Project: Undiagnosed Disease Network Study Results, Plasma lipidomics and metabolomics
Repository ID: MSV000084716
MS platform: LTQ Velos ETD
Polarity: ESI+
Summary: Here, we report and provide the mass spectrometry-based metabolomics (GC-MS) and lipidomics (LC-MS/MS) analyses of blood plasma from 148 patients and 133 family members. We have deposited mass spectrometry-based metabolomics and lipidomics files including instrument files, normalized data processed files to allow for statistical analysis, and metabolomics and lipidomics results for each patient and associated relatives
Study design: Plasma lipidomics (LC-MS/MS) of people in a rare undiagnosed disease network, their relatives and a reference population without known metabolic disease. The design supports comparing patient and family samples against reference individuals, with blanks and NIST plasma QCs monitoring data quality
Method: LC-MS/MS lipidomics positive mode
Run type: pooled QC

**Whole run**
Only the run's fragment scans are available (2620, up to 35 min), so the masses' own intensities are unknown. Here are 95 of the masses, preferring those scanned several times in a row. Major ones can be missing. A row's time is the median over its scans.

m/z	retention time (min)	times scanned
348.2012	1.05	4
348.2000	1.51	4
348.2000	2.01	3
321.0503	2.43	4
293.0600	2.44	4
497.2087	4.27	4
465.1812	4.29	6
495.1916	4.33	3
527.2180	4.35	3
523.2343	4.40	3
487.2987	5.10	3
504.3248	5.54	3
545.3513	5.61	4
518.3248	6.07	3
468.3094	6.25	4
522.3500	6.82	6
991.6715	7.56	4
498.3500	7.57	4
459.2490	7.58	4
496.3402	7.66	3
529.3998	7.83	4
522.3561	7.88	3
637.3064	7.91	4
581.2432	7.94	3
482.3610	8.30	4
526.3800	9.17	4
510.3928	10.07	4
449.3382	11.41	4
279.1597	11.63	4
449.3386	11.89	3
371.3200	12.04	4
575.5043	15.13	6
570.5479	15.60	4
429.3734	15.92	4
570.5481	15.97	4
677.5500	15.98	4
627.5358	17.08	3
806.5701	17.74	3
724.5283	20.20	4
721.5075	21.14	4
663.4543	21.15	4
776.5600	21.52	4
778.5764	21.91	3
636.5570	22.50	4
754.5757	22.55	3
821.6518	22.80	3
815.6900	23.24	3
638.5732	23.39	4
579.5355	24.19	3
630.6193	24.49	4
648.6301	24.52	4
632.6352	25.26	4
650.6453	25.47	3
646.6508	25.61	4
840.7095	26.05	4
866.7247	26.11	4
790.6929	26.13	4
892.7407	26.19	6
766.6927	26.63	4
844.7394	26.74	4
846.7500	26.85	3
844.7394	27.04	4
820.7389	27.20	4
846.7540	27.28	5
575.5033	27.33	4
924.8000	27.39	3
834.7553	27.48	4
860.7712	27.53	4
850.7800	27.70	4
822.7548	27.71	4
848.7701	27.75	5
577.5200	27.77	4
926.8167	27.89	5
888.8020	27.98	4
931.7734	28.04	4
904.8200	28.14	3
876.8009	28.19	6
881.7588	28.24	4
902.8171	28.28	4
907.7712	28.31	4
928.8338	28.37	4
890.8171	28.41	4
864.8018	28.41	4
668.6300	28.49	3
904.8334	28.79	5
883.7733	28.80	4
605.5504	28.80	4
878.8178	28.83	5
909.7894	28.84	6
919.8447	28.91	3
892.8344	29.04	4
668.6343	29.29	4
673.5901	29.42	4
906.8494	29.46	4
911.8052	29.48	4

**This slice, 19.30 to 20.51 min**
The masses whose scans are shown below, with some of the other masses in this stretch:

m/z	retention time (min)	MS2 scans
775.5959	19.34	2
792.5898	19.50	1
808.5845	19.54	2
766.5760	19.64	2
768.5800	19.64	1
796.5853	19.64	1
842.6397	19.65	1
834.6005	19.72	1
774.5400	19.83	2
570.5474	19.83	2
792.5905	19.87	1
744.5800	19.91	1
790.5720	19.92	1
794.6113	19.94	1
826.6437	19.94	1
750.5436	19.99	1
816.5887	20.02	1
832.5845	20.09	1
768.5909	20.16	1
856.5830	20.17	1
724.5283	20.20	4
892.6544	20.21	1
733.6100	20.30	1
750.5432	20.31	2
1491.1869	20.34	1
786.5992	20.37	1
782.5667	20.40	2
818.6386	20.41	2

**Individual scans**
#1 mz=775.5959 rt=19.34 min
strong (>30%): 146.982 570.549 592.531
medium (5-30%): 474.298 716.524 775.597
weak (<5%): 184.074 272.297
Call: Best ion formula, uncertain: C42H84N2O8P+. A better scan would help confirm this. Estimated probability 0.80.
Peaks: 474.298 C24H45NO6P+ | 570.549 C35H72NO4+ | 592.531 C37H70NO4+ | 716.524 C39H75NO8P+ | 775.597 precursor

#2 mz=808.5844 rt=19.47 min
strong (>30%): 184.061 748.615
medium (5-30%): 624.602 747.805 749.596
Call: Best ion formula, uncertain: C46H83NO8P+. A better scan would help confirm this. Estimated probability 0.69.
Peaks: 184.061 C8H10NO4+

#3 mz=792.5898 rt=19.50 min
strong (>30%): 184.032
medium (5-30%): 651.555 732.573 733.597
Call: Probably PC 38:4, C46H84NO8P, as [M+H-H2O]+. Estimated probability 0.79.
Peaks: 732.573 C44H79NO5P+

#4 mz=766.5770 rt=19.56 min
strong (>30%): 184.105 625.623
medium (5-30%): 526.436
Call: Best ion formula, uncertain: C44H81NO7P+. A better scan would help confirm this. Some main peaks are unassigned, so the spectrum may be mixed.

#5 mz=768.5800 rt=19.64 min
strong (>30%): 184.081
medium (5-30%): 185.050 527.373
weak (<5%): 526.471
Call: Best ion formula, uncertain: C44H81NO7P+. The selected precursor is its M+2 isotope peak.

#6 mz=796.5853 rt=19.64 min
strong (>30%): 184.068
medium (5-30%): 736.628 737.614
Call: Best ion formula, uncertain: C45H83NO8P+. A better scan would help confirm this. Some main peaks are unassigned, so the spectrum may be mixed.

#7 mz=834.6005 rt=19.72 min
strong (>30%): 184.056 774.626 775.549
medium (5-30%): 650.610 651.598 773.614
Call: Best ion formula, uncertain: C48H85NO8P+. A better scan would help confirm this.

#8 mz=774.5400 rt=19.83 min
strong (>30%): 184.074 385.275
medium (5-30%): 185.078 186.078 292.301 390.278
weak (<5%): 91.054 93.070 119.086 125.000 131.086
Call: The ion is C45H77NO7P+. Estimated probability 0.99.
Peaks: 184.074 C5H15NO4P+ | 292.301 C20H38N+ | 385.275 C25H37O3+ | 390.278 C20H41NO4P+

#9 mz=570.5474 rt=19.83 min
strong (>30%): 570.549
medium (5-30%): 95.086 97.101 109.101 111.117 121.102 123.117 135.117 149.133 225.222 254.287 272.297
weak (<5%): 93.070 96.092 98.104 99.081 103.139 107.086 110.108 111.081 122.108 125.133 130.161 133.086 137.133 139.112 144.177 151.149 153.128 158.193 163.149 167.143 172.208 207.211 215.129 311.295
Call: By mass alone: 163.149 C12H19+, 153.128 C10H17O+, 151.149 C11H19+, 149.133 C11H17+, 137.133 C10H17+, 135.117 C10H15+, 133.086 C6H13O3+, 125.133 C9H17+, 123.117 C9H15+, 121.102 C9H13+, 111.117 C8H15+, 109.101 C8H13+, 107.086 C8H11+, 97.101 C7H13+, 95.086 C7H11+, 93.070 C7H9+.

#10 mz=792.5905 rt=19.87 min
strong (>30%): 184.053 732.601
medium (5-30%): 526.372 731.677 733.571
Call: Best ion formula, uncertain: C46H83NO7P+. A better scan would help confirm this.

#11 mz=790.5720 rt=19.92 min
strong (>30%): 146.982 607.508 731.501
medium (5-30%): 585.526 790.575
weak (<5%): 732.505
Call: Ion C44H82NNaO7P+, likely [M+Na]+ of C44H82NO7P; structure open. Estimated probability 0.75. Likely class: Glycerophospholipids.
Peaks: 146.982 C2H5NaO4P+ | 731.501 C41H73NaO7P+ | 790.575 precursor

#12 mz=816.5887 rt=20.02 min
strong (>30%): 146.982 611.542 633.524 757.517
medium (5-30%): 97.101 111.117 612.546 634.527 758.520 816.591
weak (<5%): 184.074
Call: Ion C46H84NNaO7P+, likely [M+Na]+ of C46H84NO7P; structure open. Estimated probability 0.94. Likely class: Glycerophospholipids.
Peaks: 97.101 C7H13+ | 111.117 C8H15+ | 146.982 C2H5NaO4P+ | 611.542 C41H71O3+ | 757.517 C43H75NaO7P+ | 816.591 precursor

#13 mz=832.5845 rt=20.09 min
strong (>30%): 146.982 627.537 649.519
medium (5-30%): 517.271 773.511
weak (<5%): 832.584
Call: Ion C46H84NNaO8P+, likely [M+Na]+ of C46H84NO8P; structure open. Estimated probability 0.95.
Peaks: 146.982 C2H5NaO4P+ | 517.271 C27H43NaO6P+ | 627.537 C41H71O4+ | 773.511 C43H75NaO8P+ | 832.584 precursor

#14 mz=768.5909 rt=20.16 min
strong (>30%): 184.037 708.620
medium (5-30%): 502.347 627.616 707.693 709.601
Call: Ion C44H83NO7P+, likely [M+H]+ of C44H82NO7P; structure open.

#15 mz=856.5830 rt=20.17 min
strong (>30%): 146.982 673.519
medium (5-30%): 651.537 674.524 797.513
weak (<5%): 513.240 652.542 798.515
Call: Tentatively the lipid PC 40:6 (C48H84NO8P, [M+Na]+). Estimated probability 0.61.
Peaks: 146.982 C2H5NaO4P+ | 513.240 C27H39NaO6P+ | 651.537 C43H71O4+ | 797.513 C45H75NaO8P+

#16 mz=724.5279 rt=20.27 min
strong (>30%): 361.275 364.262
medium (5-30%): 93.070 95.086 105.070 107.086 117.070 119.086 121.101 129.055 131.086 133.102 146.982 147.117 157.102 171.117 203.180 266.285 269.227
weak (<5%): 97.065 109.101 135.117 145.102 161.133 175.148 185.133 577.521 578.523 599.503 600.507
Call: The ion is C41H75NO7P+. Estimated probability 1.00.
Peaks: 93.070 C7H9+ | 95.086 C7H11+ | 105.070 C8H9+ | 107.086 C8H11+ | 109.101 C8H13+ | 117.070 C9H9+ | 119.086 C9H11+ | 121.101 C9H13+ | 129.055 C6H9O3+ | 131.086 C10H11+ | 133.102 C10H13+ | 135.117 C10H15+ | 145.102 C11H13+ | 147.117 C11H15+ | 157.102 C12H13+ | 161.133 C12H17+ | 171.117 C13H15+ | 175.148 C13H19+ | 185.133 C14H17+ | 203.180 C15H23+ | 266.285 C18H36N+ | 269.227 C20H29+ | 361.275 C23H37O3+ | 364.262 C18H39NO4P+ | 599.503 C39H67O4+

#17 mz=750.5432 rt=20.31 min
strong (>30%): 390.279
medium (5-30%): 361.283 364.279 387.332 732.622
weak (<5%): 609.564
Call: Best ion formula, uncertain: C43H77NO7P+. Estimated probability 0.59.

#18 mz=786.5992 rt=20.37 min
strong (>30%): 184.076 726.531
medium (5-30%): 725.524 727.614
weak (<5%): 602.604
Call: Best ion formula, uncertain: C44H85NO8P+. A better scan would help confirm this. Estimated probability 0.78.
Peaks: 184.076 C12H10NO+

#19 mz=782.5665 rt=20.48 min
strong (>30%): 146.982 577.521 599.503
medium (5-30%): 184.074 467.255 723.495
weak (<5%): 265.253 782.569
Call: [M+Na]+ of PC 34:1, C42H82NO8P. Estimated probability 0.97.
Peaks: 146.982 C2H5NaO4P+ | 467.255 C23H41NaO6P+ | 723.495 C39H73NaO8P+ | 782.569 precursor

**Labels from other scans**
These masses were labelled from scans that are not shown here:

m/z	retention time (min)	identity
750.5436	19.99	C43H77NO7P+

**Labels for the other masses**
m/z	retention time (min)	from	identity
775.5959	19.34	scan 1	tentatively C42H84N2O8P+
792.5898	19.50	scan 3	likely PC 38:4, C46H84NO8P [M+H-H2O]+
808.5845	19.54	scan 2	tentatively C46H83NO8P+
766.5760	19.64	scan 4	tentatively C44H81NO7P+ (the spectrum may be mixed)
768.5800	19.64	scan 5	perhaps an isotope peak of C44H81NO7P+
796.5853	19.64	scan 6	tentatively C45H83NO8P+ (the spectrum may be mixed)
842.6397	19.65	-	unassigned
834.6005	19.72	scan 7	tentatively C48H85NO8P+
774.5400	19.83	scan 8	C45H77NO7P+
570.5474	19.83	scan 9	unassigned
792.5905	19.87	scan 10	tentatively C46H83NO7P+
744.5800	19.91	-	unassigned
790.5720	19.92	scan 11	probably C44H82NO7P [M+Na]+
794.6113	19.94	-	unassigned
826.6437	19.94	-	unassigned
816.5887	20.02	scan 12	probably C46H84NO7P [M+Na]+
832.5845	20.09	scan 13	probably C46H84NO8P [M+Na]+
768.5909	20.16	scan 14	probably C44H82NO7P [M+H]+
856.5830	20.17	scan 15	tentatively PC 40:6, C48H84NO8P [M+Na]+
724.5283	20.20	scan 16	C41H75NO7P+
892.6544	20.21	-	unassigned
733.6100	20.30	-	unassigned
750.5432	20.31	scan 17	tentatively C43H77NO7P+
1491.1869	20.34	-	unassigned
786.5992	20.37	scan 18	tentatively C44H85NO8P+
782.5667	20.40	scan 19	PC 34:1, C42H82NO8P [M+Na]+
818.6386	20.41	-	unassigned